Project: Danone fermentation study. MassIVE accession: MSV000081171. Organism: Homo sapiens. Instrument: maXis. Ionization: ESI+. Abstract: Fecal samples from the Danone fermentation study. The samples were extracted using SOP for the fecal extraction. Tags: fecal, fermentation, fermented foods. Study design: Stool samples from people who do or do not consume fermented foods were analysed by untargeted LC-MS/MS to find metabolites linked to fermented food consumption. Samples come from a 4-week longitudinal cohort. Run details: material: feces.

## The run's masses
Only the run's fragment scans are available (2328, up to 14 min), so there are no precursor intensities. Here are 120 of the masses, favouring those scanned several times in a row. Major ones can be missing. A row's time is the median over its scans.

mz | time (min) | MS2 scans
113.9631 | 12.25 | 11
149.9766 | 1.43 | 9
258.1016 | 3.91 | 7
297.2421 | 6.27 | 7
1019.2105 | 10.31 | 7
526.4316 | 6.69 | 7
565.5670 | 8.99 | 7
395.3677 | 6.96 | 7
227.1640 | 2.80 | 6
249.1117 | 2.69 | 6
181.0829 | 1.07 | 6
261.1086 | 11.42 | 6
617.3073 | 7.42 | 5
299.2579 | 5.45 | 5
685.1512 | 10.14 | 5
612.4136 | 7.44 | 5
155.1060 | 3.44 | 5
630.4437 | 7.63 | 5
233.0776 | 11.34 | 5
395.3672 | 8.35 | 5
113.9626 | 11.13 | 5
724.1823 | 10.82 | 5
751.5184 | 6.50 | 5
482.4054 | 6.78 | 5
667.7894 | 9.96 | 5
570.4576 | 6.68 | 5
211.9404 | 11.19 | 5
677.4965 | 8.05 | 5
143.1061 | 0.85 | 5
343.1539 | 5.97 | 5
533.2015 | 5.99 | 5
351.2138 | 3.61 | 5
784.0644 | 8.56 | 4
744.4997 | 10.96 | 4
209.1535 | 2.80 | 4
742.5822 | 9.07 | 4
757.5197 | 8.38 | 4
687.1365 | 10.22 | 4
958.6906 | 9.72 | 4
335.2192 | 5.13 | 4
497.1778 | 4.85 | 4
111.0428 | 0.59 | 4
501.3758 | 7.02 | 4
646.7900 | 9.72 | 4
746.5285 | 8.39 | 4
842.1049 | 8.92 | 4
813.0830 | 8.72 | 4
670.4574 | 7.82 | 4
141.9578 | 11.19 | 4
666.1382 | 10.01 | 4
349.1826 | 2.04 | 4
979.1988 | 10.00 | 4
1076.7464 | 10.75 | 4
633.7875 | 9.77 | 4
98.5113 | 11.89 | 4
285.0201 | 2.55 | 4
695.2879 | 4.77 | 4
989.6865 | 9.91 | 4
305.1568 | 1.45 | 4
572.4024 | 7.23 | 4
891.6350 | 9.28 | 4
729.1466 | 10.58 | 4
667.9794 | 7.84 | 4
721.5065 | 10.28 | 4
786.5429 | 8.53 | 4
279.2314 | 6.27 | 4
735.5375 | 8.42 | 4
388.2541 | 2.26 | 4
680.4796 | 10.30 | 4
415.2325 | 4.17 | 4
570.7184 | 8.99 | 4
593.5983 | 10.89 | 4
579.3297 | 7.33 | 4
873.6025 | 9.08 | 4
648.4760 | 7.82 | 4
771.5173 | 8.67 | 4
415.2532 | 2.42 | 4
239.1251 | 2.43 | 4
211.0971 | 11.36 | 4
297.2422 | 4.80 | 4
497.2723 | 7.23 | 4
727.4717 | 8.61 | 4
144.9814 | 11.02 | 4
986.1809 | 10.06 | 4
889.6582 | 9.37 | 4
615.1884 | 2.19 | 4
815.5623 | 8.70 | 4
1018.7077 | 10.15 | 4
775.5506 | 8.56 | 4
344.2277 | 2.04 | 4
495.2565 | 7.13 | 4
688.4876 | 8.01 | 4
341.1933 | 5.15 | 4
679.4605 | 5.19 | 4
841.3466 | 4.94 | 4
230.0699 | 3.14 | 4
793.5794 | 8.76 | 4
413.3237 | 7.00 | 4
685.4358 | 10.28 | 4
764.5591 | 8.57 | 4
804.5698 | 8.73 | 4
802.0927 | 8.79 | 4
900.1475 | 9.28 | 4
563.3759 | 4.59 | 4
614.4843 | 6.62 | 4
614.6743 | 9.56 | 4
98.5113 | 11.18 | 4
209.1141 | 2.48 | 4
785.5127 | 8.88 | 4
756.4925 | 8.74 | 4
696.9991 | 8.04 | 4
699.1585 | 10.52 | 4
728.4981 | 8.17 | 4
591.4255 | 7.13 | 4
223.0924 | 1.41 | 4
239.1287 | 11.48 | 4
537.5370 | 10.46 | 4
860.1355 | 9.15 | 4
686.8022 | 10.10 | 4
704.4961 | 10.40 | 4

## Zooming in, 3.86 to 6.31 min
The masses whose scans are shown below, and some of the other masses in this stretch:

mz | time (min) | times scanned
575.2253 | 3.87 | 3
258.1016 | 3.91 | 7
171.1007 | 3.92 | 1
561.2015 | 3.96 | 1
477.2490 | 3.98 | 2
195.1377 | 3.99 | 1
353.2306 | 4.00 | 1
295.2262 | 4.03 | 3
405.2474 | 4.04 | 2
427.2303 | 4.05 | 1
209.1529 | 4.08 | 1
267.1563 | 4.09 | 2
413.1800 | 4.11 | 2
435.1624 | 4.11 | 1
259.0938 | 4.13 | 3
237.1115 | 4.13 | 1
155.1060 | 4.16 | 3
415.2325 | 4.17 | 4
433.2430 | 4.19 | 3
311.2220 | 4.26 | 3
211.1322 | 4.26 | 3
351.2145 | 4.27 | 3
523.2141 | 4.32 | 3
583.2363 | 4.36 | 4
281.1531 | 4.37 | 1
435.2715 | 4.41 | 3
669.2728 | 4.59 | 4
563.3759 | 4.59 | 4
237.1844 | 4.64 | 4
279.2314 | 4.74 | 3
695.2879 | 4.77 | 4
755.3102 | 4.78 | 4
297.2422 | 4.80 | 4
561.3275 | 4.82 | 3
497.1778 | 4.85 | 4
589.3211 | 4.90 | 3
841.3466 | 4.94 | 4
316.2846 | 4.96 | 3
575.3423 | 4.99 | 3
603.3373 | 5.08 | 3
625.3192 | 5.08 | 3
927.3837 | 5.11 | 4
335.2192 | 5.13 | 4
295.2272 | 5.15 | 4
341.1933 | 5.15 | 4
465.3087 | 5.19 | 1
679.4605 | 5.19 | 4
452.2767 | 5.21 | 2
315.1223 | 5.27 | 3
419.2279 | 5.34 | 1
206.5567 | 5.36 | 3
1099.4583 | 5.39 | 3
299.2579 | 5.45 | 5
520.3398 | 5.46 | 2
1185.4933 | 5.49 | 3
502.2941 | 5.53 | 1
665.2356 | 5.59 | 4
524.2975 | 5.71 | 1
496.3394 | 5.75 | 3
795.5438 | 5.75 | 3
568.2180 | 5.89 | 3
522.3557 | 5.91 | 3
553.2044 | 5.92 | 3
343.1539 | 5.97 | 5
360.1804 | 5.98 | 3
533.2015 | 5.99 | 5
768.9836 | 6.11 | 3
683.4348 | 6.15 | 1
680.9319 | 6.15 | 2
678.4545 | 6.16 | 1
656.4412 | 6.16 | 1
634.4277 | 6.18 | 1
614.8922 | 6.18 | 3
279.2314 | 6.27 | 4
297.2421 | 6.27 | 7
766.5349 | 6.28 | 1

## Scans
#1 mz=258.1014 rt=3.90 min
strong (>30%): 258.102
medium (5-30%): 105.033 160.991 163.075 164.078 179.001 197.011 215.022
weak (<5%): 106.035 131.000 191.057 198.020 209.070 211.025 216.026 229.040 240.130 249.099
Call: Likely calcium adduct ion: CaC10H20NO4+. Confidence 0.52.

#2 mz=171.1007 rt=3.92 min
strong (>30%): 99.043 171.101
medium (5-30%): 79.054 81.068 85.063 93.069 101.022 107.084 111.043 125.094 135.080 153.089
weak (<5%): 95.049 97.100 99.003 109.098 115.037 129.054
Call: The ion is C9H15O3+. A better scan would help confirm this.

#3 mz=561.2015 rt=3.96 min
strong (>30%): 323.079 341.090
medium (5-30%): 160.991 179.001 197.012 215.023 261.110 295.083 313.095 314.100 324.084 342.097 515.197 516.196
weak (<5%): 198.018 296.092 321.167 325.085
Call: Ion formula probably C29H29F4N2O5+. A better scan would help confirm this. Confidence 0.74.
Peak assignments:
516.196 C28H29F3NO5+ (loss of CFN)
515.197 C28H27F4N2O3+ (loss of CH2O2)
261.110 C13H16F3O2+

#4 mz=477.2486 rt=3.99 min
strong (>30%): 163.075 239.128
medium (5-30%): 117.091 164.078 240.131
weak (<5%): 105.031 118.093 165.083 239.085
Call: The ion is C26H37O8+. Confidence 0.99. Likely class: Benzene and substituted derivatives.
Peak assignments:
239.128 C13H19O4+
163.075 C10H11O2+
117.091 C6H13O2+

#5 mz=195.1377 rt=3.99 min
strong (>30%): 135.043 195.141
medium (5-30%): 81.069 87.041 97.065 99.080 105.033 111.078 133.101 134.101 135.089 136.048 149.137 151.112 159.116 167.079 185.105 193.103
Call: Neutral losses: 2 H2O to 159.116. Small ions: 151.112 C10H15O+, 133.101 C10H13+, 97.065 C6H9O+.

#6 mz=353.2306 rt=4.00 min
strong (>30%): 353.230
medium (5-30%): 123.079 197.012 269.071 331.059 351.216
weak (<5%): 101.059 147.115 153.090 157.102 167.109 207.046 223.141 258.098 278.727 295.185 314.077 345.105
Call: Ion formula probably C20H33O5+. A better scan would help confirm this.

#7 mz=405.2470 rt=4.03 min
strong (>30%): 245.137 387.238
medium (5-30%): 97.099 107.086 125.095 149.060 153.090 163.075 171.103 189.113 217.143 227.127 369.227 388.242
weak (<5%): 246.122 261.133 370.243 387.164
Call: Ion formula probably C20H37O8+.
Peak assignments:
387.238 C20H35O7+ (loss of H2O)
369.227 C20H33O6+ (loss of 2 H2O)
245.137 C12H21O5+
227.127 C12H19O4+
217.143 C11H21O4+
189.113 C9H17O4+
163.075 C10H11O2+
153.090 C9H13O2+
149.060 C9H9O2+
125.095 C8H13O+
107.086 C8H11+

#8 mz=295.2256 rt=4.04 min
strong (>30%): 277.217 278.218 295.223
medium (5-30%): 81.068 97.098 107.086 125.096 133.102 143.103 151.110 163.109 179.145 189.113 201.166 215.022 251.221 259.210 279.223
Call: Small ions: 125.096 C8H13O+, 107.086 C8H11+.

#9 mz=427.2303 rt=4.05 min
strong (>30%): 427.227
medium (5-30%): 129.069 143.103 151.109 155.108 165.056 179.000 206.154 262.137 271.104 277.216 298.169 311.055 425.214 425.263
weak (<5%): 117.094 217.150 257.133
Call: The ion is C20H36NaO8+. This ion alone may not settle the call.

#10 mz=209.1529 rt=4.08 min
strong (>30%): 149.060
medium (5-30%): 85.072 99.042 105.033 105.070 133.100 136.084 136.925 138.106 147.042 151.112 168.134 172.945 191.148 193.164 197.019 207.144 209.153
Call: The ion is C13H21O2+. A better scan would help confirm this. Much of the strong signal is not assigned to this ion.

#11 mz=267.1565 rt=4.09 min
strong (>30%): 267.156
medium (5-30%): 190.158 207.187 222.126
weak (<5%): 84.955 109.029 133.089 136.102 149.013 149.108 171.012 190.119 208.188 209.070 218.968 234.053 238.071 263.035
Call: Not annotated.

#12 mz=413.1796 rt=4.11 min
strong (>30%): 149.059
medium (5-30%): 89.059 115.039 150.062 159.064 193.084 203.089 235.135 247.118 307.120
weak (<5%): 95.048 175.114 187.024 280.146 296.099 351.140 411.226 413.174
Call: Ion formula probably C21H25N4O5+. A better scan would help confirm this. Confidence 0.73.
Peak assignments:
307.120 C17H15N4O2+
247.118 C12H15N4O2+
193.084 C9H11N3O2+•
159.064 C7H11O4+
149.059 C9H9O2+
115.039 C5H7O3+

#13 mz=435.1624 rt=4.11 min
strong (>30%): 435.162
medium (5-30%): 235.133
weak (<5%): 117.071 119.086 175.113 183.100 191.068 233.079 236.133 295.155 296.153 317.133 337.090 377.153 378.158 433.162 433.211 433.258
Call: Ion formula probably C20H28NaO9+. A better scan would help confirm this.

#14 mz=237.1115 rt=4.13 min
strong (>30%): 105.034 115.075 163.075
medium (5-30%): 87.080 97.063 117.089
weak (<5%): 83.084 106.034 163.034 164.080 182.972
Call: C13H17O4+; most likely C13H16O4 as [M+H]+. No structure assigned. Confidence 0.91. Likely class: Benzene and substituted derivatives.
Peak assignments:
163.075 C10H11O2+ (loss of C3H6O2)
115.075 C6H11O2+
105.034 C7H5O+
87.080 C5H11O+

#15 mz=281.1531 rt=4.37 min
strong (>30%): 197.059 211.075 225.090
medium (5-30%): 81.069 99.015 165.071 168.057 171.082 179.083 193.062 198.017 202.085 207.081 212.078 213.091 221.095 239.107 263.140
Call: The ion is C19H21O2+. Confidence 0.98.
Ranked candidates for C19H20O2 [M+H]+:
4-O-Methylhonokiol, C=CCc1ccc(O)c(-c2ccc(OC)c(CC=C)c2)c1: 46%
[1,1'-Biphenyl]-4-ol, 2'-methoxy-3,5'-di-2-propenyl-, C=CCc1ccc(OC)c(-c2ccc(O)c(CC=C)c2)c1: 4%
2-[4-methoxy-3-[(Z)-prop-1-enyl]phenyl]-4-prop-2-enylphenol, C=CCc1ccc(O)c(-c2ccc(OC)c(C=CC)c2)c1: 4%
2-(2-methoxy-5-prop-2-enylphenyl)-4-prop-2-enylphenol, C=CCc1ccc(O)c(-c2cc(CC=C)ccc2OC)c1: 3%
other: 43%
Peak assignments:
239.107 C16H15O2+ (loss of C3H6)
225.090 C15H13O2+ (loss of C4H8)
221.095 C16H13O+ (loss of C3H8O)
213.091 C14H13O2+ (loss of C5H8)
211.075 C14H11O2+ (loss of C5H10)
207.081 C15H11O+ (loss of C4H10O)
197.059 C13H9O2+ (loss of C6H12)
168.057 C12H8O+•

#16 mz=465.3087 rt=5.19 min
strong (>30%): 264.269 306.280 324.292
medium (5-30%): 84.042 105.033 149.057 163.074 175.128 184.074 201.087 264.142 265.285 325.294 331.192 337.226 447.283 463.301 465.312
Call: Ion formula probably C22H46N2O6P+.

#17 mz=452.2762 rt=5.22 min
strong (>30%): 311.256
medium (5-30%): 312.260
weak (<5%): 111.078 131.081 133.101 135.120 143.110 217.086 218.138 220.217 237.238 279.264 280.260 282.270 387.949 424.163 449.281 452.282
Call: Fragments are those of a lysophosphatidylethanolamine. Mass fits LPE 16:1, C21H42NO7P, as [M+H]+.
Peak assignments:
452.282 precursor
311.256 C19H35O3+
133.101 C10H13+

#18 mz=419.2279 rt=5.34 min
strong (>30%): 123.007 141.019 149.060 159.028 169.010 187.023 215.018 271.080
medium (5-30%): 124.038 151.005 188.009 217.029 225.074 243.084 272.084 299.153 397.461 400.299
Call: C20H35O9+; most likely C20H34O9 as [M+H]+. No structure assigned. Confidence 0.94. Likely class: Carboxylic acids and derivatives.
Peak assignments:
215.018 C8H7O7+
187.023 C7H7O6+
159.028 C6H7O5+
149.060 C9H9O2+
141.019 C6H5O4+

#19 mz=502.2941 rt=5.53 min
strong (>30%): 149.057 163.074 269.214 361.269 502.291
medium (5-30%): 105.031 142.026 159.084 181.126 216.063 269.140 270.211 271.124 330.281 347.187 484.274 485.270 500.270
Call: Candidate ion formulas, none certain: C24H44N3O6S+ 0.46.

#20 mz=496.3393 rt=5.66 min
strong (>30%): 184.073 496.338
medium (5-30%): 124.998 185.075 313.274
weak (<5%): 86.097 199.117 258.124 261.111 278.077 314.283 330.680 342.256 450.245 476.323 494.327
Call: The ion is C24H51NO7P+. Confidence 0.95. Likely class: Glycerophospholipids.
Peak assignments:
496.338 precursor
313.274 C19H37O3+
184.073 C5H15NO4P+

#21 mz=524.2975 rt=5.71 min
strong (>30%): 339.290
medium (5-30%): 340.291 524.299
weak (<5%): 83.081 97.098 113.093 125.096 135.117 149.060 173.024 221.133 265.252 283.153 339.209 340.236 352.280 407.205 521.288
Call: The ion is C24H47NO9P+. Confidence 1.00. Likely class: Glycerophospholipids.
Peak assignments:
524.299 precursor
339.290 C21H39O3+
135.117 C10H15+

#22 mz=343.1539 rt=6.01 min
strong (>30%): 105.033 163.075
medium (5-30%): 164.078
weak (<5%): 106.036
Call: [M+H]+ of C20H22O5; probably Di(propylene glycol) dibenzoate, CC(COCC(C)OC(=O)c1ccccc1)OC(=O)c1ccccc1 or a near isomer. Confidence 0.84. Likely class: Benzene and substituted derivatives.
Ranked candidates for C20H22O5 [M+H]+:
Di(propylene glycol) dibenzoate, CC(COCC(C)OC(=O)c1ccccc1)OC(=O)c1ccccc1: 34%
2-(2-benzoyloxypropoxy)propyl benzoate, CC(COC(=O)c1ccccc1)OCC(C)OC(=O)c1ccccc1: 11%
3-(3-benzoyloxypropoxy)propyl benzoate, O=C(OCCCOCCCOC(=O)c1ccccc1)c1ccccc1: 10%
2-(1-benzoyloxypropan-2-yloxy)propyl benzoate, CC(COC(=O)c1ccccc1)OC(C)COC(=O)c1ccccc1: 9%
other: 36%
Peak assignments:
163.075 C10H11O2+
105.033 C7H5O+

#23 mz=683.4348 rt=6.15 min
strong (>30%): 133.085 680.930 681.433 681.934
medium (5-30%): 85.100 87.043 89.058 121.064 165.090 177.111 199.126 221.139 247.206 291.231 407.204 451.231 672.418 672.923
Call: Small ions: 85.100 C6H13+.

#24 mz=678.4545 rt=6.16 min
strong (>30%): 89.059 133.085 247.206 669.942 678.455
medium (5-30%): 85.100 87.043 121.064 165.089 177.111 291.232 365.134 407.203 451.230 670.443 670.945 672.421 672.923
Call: Small ions: 87.043 C4H7O2+.

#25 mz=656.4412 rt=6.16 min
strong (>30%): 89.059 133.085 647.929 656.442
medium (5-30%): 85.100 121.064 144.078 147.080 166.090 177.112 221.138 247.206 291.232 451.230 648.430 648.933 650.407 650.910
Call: Small ions: 89.059 C4H9O2+. Commonly read as 89.059 (polyethylene glycol unit), though other structures fit.

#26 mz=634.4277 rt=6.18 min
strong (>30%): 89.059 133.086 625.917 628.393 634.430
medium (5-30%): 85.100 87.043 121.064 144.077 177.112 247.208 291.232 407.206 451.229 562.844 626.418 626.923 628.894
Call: Small ions: 87.043 C4H7O2+.

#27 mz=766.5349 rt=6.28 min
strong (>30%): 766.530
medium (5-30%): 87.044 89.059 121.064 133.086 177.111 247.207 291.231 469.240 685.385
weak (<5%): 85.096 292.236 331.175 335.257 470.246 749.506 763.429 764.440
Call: Neutral losses: NH3 to 749.506. Small ions: 89.059 C4H9O2+, 87.044 C4H7O2+. Commonly read as 89.059 (polyethylene glycol unit), though other structures fit.

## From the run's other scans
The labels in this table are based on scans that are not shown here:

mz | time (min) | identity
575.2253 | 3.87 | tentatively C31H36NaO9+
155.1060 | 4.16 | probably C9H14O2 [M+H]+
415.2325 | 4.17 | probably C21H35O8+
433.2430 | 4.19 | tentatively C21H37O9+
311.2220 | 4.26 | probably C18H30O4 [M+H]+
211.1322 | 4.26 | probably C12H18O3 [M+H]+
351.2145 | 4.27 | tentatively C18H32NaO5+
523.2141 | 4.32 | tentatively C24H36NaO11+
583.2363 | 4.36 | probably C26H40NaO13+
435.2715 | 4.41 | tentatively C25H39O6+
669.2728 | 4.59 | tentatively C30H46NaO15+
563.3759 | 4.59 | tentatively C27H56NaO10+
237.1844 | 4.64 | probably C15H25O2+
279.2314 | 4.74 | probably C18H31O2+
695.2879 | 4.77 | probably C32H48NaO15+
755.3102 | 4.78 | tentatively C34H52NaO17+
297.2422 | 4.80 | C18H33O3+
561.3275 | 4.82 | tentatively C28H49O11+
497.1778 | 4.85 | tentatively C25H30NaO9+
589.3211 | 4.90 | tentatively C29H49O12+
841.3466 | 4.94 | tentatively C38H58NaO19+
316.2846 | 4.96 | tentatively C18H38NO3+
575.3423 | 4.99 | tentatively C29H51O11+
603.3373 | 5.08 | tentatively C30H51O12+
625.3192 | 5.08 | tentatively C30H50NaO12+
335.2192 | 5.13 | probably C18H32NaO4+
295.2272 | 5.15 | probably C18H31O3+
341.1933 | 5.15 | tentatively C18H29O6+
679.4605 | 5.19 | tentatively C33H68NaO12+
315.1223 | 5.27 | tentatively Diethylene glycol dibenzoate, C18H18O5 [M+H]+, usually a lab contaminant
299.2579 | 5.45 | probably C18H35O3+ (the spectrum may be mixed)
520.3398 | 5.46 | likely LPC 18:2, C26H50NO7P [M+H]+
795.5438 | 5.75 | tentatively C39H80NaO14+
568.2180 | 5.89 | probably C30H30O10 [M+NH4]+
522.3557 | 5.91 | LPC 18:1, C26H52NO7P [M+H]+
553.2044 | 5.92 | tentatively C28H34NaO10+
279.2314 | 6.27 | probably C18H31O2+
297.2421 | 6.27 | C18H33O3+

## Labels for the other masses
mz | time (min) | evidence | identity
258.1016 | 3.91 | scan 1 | probably a calcium adduct ion
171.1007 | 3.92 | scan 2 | probably C9H15O3+
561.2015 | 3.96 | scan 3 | tentatively C29H29F4N2O5+
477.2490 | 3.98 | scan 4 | C26H37O8+
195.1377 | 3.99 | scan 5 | unknown
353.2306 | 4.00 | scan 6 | tentatively C20H33O5+
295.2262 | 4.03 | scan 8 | unknown
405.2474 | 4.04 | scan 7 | tentatively C20H37O8+
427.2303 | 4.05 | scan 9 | probably C20H36NaO8+
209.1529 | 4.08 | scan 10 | probably C13H21O2+ (the spectrum may be mixed)
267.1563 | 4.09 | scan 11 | unknown
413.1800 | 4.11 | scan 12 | tentatively C21H25N4O5+
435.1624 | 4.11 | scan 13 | tentatively C20H28NaO9+
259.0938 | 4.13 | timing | probably [M+Na]+ of the molecule that gives 237.1115 (C13H16O4)
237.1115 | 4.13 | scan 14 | probably C13H16O4 [M+H]+
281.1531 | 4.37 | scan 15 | C19H21O2+
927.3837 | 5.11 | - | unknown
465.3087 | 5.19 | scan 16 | tentatively C22H46N2O6P+
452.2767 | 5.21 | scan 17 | LPE 16:1, C21H42NO7P [M+H]+
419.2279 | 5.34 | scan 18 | probably C20H34O9 [M+H]+
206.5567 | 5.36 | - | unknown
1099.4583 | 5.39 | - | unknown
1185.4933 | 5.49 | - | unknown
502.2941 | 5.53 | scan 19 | unknown
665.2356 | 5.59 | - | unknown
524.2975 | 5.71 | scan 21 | C24H47NO9P+
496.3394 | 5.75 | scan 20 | C24H51NO7P+
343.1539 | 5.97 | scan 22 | likely Di(propylene glycol) dibenzoate or an isomer, C20H22O5 [M+H]+, usually a lab contaminant
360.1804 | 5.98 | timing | probably [M+NH4]+ of the molecule that gives 343.1539 (likely Di(propylene glycol) dibenzoate or an isomer), usually a lab contaminant
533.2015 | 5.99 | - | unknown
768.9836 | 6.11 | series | probably an ethoxylated polymer, in a series 44.026 Da apart in neutral mass
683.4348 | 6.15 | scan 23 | unknown
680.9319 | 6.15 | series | probably an ethoxylated polymer, in a series 44.026 Da apart in neutral mass
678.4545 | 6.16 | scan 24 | unknown
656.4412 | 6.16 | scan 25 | unknown
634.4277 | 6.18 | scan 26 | unknown
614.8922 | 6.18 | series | probably an ethoxylated polymer, in a series 44.026 Da apart in neutral mass
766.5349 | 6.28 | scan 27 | unknown

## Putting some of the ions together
- At 4.13 min, 2 masses probably come from one molecule, C13H16O4: 237.1115 [M+H]+ and 259.0938 [M+Na]+.
- At 5.97 min, 2 masses probably come from one molecule, likely Di(propylene glycol) dibenzoate or an isomer (C20H22O5), usually a lab contaminant: 343.1539 [M+H]+ and 360.1804 [M+NH4]+.